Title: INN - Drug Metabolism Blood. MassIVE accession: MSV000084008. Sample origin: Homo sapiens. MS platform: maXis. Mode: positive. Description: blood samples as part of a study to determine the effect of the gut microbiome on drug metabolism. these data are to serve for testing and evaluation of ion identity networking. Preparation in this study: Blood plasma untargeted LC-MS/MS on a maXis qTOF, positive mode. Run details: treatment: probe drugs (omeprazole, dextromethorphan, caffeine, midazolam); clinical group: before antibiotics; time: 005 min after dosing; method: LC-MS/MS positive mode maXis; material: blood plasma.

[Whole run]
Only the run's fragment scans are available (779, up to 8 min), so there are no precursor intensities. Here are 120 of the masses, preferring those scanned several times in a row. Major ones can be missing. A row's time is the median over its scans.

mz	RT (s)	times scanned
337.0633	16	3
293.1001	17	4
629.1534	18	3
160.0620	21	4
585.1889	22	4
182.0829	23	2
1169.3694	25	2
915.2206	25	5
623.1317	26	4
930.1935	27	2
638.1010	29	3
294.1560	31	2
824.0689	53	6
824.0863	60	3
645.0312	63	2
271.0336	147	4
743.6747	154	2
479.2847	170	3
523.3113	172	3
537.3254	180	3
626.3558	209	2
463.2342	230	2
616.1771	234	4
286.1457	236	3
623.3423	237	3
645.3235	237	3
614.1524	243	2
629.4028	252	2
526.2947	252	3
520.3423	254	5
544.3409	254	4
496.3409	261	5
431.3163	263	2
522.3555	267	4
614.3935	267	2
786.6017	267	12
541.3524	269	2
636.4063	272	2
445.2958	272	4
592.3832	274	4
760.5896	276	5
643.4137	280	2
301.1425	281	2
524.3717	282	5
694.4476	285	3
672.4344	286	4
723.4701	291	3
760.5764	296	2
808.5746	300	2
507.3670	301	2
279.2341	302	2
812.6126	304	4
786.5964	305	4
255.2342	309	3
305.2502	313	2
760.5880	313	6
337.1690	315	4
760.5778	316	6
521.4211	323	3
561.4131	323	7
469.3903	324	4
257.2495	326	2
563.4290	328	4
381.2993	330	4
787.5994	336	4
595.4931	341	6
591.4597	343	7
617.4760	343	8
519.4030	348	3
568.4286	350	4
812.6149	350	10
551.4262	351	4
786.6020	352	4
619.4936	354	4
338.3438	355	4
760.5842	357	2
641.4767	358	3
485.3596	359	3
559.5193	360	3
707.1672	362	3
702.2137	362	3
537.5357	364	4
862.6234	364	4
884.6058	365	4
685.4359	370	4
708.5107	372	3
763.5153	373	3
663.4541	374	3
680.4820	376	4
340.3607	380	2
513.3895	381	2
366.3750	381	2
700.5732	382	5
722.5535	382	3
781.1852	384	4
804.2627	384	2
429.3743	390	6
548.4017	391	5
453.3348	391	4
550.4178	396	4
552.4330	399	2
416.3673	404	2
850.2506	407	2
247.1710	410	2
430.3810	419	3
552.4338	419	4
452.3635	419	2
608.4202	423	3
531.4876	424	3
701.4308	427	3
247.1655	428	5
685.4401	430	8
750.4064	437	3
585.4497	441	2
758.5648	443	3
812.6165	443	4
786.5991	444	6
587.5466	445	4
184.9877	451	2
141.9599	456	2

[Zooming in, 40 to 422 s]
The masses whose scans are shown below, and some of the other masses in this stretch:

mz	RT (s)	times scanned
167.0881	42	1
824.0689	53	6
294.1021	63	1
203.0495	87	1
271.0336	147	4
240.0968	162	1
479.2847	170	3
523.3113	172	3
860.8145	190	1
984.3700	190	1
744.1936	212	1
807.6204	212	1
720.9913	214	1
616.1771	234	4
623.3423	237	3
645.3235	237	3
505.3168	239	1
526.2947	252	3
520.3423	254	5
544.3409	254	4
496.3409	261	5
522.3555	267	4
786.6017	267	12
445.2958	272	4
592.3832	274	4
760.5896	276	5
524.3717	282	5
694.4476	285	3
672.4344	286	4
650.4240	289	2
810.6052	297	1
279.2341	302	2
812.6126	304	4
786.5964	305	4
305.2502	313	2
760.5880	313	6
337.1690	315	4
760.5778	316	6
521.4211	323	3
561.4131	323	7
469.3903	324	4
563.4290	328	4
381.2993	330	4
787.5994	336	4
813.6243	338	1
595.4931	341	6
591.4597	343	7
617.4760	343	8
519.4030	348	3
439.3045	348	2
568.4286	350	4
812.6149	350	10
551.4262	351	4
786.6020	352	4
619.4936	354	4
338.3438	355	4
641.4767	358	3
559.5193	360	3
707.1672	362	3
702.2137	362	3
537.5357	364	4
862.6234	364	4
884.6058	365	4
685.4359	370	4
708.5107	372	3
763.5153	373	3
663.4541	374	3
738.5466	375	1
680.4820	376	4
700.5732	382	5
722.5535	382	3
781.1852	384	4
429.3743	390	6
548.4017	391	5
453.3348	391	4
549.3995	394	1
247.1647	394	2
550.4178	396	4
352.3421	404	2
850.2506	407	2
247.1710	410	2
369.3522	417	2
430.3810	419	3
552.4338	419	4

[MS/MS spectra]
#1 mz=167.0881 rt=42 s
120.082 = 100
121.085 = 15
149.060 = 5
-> Tentatively Phenylalanine, NC(Cc1ccccc1)C(=O)O (C9H11NO2, [M+H]+). What was isolated is the M+1 isotope of that ion.

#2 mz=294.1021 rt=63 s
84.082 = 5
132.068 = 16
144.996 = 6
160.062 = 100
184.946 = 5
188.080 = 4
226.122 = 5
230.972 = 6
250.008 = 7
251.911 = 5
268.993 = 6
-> Tentatively EDTA, O=C(O)CN(CCN(CC(=O)O)CC(=O)O)CC(=O)O (C10H16N2O8, [M+H]+). What was isolated is the M+1 isotope of that ion.

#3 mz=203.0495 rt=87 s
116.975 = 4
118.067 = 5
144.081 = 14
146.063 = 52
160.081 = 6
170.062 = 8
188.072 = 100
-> Reads as calcium adduct ion (CaC8H16OCl+).

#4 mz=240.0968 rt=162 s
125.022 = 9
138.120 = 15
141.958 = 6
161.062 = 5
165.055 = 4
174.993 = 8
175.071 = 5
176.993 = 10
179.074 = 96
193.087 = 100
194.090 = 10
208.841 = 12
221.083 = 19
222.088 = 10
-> Ion formula probably C12H15O5+. What was isolated is the M+1 isotope of that ion.

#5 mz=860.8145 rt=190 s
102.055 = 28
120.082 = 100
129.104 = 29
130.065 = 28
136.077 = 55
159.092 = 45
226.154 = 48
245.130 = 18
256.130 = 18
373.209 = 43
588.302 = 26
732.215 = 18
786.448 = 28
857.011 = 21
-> Low-mass fragments fit 129.104 C6H13N2O+, 102.055 C4H8NO2+.

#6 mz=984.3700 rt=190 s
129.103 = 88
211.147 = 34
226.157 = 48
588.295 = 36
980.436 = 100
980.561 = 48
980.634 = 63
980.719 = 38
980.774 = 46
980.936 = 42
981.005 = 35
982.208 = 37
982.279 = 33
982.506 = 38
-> Unassigned.

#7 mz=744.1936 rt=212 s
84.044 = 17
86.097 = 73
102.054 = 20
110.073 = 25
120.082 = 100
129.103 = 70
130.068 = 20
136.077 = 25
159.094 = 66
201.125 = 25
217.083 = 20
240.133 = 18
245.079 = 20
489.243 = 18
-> Low-mass fragments fit 102.054 C4H8NO2+, 86.097 C5H12N+. Commonly read as 86.097 (leucine or isoleucine immonium), though other structures fit.

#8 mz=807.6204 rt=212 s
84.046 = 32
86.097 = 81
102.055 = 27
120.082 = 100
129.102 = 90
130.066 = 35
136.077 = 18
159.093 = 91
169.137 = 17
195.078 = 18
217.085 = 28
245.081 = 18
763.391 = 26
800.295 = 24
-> Low-mass fragments fit 102.055 C4H8NO2+, 86.097 C5H12N+, 84.046 C4H6NO+. Commonly read as 86.097 (leucine or isoleucine immonium), 84.046 (glutamate or glutamine fragment), though other structures fit.

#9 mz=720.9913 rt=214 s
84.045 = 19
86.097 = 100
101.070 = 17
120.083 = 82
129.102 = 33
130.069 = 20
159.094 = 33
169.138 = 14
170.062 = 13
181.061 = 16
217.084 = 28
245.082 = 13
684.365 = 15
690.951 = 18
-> Low-mass fragments fit 101.070 C4H9N2O+, 86.097 C5H12N+. Commonly read as 86.097 (leucine or isoleucine immonium), though other structures fit.

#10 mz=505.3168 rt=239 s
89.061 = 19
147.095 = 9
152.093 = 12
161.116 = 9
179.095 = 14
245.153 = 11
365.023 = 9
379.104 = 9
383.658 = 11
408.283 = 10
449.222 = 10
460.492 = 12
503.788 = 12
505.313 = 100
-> Low-mass fragments fit 89.061 C4H9O2+. Commonly read as 89.061 (polyethylene glycol unit), though other structures fit.

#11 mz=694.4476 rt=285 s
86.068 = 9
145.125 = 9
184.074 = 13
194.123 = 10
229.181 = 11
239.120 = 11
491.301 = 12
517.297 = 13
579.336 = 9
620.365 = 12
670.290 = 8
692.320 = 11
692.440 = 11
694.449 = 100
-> Fragments are those of a phosphatidylcholine. Mass fits PC 30:6, C38H64NO8P, as [M+H]+. Only the total of carbons and double bonds is known.
Assigned peaks:
- m/z 229.181 C13H25O3+
- m/z 517.297 C26H46O8P+
- m/z 620.365 C34H55NO7P+ (C4H10O lost)
- m/z 694.449 C38H65NO8P+ (precursor)

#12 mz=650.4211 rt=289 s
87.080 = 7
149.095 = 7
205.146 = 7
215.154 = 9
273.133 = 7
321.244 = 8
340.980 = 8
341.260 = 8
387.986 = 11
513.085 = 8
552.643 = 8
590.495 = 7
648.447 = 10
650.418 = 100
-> ether phosphatidylcholine; PC O-28:7; C36H60NO7P; [M+H]+.
Assigned peaks:
- m/z 87.080 C5H11O+
- m/z 149.095 C10H13O+
- m/z 321.244 C20H33O3+
- m/z 650.418 C36H61NO7P+ (precursor)

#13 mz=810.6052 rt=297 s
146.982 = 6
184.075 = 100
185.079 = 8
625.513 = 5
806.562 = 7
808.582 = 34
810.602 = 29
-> C46H85NO8P+; most likely C46H84NO8P as [M+H]+. No structure assigned.

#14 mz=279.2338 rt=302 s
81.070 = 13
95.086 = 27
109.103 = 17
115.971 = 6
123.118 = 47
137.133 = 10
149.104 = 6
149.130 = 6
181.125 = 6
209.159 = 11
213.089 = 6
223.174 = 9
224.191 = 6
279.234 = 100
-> Ion formula C18H31O2+; adduct and structure open.
Assigned peaks:
- m/z 81.070 C6H9+
- m/z 95.086 C7H11+
- m/z 109.103 C8H13+
- m/z 123.118 C9H15+
- m/z 137.133 C10H17+
- m/z 279.234 C18H31O2+ (precursor)

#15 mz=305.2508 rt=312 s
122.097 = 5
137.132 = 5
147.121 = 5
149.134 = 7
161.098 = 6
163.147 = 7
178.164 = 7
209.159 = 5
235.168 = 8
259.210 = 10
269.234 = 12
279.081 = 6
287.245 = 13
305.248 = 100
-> Ion formula probably C20H33O2+. This scan alone may not settle the call.

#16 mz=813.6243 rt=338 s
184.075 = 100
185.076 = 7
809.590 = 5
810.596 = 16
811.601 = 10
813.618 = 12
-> Probably PC 38:3, C46H86NO8P, as [M+H]+. What was isolated is the M+1 isotope of that ion.

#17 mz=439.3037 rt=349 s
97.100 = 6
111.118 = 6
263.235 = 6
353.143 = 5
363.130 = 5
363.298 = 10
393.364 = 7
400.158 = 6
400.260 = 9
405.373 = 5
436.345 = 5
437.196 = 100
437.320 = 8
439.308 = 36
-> Low-mass fragments fit 111.118 C8H15+, 97.100 C7H13+.

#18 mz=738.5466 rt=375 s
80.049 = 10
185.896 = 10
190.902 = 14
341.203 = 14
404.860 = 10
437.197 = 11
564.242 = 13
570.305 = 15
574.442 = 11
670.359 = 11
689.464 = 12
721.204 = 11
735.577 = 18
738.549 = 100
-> Ion formula probably C42H77NO7P+. This scan alone may not settle the call.

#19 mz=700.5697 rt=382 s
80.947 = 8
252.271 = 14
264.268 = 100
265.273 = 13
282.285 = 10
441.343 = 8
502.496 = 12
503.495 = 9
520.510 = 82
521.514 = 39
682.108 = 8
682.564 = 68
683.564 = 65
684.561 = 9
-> [M+H]+ of HexCer 18:1;O2/16:0, C40H77NO8 (rule-based lipid annotation). Double-bond positions are not determined.
Assigned peaks:
- m/z 252.271 C17H34N+
- m/z 264.268 C18H34N+
- m/z 502.496 C34H64NO+
- m/z 520.510 C34H66NO2+
- m/z 682.564 C40H76NO7+ (H2O lost)

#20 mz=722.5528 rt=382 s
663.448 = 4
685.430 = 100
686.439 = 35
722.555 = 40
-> Appears at about the same time as scan 19, and the two masses fit one molecule, C40H77NO8, as [M+H]+ there and [M+Na]+ here. The ion is then C40H77NNaO8+.

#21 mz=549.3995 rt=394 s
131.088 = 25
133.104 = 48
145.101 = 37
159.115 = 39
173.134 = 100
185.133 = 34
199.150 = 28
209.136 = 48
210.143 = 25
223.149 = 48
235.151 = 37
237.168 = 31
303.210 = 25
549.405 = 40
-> No confident match or formula.

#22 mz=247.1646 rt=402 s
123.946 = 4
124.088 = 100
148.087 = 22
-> Ion formula probably C12H19N6+.
Assigned peaks:
- m/z 124.088 C6H10N3+
- m/z 148.087 C8H10N3+ (C4H9N3 lost)

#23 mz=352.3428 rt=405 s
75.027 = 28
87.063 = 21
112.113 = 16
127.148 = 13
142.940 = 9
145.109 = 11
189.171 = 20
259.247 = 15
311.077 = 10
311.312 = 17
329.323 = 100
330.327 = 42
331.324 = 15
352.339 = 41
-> Low-mass fragments fit 127.148 C9H19+, 112.113 C7H14N+.

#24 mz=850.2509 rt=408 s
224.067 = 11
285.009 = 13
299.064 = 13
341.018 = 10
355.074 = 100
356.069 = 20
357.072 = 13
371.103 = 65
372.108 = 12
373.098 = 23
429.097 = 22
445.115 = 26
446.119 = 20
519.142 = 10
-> Likely siloxane background ion. This scan alone may not settle the call.

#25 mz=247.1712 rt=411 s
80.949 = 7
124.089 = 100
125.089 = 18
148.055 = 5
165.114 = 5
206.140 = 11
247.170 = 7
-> Ion formula probably C16H23O2+. This scan alone may not settle the call.

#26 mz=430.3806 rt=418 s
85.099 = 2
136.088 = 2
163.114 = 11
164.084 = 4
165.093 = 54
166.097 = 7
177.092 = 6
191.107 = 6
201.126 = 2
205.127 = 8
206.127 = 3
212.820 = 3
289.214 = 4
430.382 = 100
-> Ion formula probably C29H49O2+. What was isolated is the M+1 isotope of that ion.

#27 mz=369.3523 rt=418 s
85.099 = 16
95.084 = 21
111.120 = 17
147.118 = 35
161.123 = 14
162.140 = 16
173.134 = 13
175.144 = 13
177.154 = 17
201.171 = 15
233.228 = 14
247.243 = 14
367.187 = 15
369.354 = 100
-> Ion formula C27H45+; adduct and structure open. This scan alone may not settle the call.

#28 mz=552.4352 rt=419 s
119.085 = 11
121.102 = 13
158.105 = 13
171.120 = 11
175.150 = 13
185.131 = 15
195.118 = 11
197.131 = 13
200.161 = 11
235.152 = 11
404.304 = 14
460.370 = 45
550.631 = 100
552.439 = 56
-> Low-mass fragments fit 121.102 C9H13+.

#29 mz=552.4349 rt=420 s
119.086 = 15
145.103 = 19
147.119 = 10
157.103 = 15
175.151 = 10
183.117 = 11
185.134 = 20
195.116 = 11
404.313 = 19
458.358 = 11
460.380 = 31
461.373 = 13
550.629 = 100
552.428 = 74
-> Neutral losses: C3H9NO2 to 461.373.

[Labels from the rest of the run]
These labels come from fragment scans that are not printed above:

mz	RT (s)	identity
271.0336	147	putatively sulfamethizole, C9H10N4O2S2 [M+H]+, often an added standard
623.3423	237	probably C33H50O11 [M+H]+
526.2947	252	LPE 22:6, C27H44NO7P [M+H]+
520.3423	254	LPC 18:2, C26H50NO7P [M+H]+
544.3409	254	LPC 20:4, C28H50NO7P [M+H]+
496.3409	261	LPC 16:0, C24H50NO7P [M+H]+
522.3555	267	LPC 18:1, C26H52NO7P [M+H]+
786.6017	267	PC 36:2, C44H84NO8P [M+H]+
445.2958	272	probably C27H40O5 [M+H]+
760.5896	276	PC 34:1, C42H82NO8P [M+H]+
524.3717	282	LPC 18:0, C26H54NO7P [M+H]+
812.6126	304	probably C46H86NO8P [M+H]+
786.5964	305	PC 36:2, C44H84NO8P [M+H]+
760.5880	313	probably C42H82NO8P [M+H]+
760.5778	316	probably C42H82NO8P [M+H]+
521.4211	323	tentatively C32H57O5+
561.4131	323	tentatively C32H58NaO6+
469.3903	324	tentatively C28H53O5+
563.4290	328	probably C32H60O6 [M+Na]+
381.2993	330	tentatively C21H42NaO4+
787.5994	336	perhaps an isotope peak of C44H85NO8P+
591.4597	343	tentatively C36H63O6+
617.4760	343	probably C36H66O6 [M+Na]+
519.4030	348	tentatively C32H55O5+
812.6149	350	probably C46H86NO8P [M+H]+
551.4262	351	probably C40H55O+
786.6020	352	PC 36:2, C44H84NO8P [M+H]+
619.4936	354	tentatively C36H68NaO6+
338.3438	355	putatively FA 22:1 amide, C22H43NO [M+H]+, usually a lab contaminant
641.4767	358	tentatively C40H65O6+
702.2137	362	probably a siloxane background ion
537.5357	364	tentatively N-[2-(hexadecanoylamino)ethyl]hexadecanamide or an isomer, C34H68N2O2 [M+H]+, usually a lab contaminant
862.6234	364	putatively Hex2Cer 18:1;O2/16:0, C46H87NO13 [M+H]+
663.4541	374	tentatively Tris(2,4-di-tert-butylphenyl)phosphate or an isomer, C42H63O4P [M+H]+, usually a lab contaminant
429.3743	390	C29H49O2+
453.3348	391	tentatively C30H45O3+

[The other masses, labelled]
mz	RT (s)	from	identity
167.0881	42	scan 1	perhaps an isotope peak of C9H12NO2+
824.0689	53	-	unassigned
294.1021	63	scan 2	perhaps an isotope peak of C10H17N2O8+
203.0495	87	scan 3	probably a calcium adduct ion
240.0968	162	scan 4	perhaps an isotope peak of C12H15O5+
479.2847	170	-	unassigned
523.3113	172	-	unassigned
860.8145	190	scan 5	unassigned
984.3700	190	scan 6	unassigned
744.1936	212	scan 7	unassigned
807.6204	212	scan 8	unassigned
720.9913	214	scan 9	unassigned
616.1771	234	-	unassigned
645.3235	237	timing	probably [M+Na]+ of the molecule that gives 623.3423 (C33H50O11)
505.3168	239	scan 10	unassigned
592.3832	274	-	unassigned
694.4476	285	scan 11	PC 30:6, C38H64NO8P [M+H]+
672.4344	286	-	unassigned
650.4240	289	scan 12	PC O-28:7, C36H60NO7P [M+H]+
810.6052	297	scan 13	probably C46H84NO8P [M+H]+
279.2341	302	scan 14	C18H31O2+
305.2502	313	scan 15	tentatively C20H33O2+
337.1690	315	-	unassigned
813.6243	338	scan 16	perhaps an isotope peak of C46H87NO8P+
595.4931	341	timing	probably [M+H]+ of the molecule that gives 617.4760 (C36H66O6)
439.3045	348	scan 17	unassigned
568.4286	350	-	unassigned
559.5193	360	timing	probably [M+Na]+ of the molecule that gives 537.5357 (tentatively N-[2-(hexadecanoylamino)ethyl]hexadecanamide or an isomer), usually a lab contaminant
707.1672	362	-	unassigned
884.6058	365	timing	probably [M+Na]+ of the molecule that gives 862.6234 (putatively Hex2Cer 18:1;O2/16:0)
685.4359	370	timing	probably [M+Na]+ of the molecule that gives 663.4541 (tentatively Tris(2,4-di-tert-butylphenyl)phosphate or an isomer), usually a lab contaminant
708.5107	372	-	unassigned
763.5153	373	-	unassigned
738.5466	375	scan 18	tentatively C42H77NO7P+
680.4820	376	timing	probably [M+NH4]+ of the molecule that gives 663.4541 (tentatively Tris(2,4-di-tert-butylphenyl)phosphate or an isomer), usually a lab contaminant
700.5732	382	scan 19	HexCer 18:1;O2/16:0, C40H77NO8 [M+H]+
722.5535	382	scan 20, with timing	probably [M+Na]+ of the molecule that gives 700.5732 (HexCer 18:1;O2/16:0)
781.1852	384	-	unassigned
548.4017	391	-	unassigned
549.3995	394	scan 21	unassigned
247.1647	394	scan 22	tentatively C12H19N6+
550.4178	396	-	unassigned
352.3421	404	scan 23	unassigned
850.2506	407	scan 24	probably a siloxane background ion
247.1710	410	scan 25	tentatively C16H23O2+
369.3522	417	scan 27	probably C27H45+
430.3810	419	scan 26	perhaps an isotope peak of C29H49O2+
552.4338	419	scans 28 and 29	unassigned

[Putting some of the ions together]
- At 237 s, 2 masses probably come from one molecule, C33H50O11: 623.3423 [M+H]+ and 645.3235 [M+Na]+.
- At 343 s, 2 masses probably come from one molecule, C36H66O6: 617.4760 [M+Na]+ and 595.4931 [M+H]+.
- At 364 s, 2 masses probably come from one molecule, tentatively N-[2-(hexadecanoylamino)ethyl]hexadecanamide or an isomer (C34H68N2O2), usually a lab contaminant: 537.5357 [M+H]+ and 559.5193 [M+Na]+.
- At 364 s, 2 masses probably come from one molecule, putatively Hex2Cer 18:1;O2/16:0 (C46H87NO13): 862.6234 [M+H]+ and 884.6058 [M+Na]+.
- At 374 s, 3 masses probably come from one molecule, tentatively Tris(2,4-di-tert-butylphenyl)phosphate or an isomer (C42H63O4P), usually a lab contaminant: 663.4541 [M+H]+, 685.4359 [M+Na]+ and 680.4820 [M+NH4]+.
- At 382 s, 2 masses probably come from one molecule, HexCer 18:1;O2/16:0 (C40H77NO8): 700.5732 [M+H]+ and 722.5535 [M+Na]+.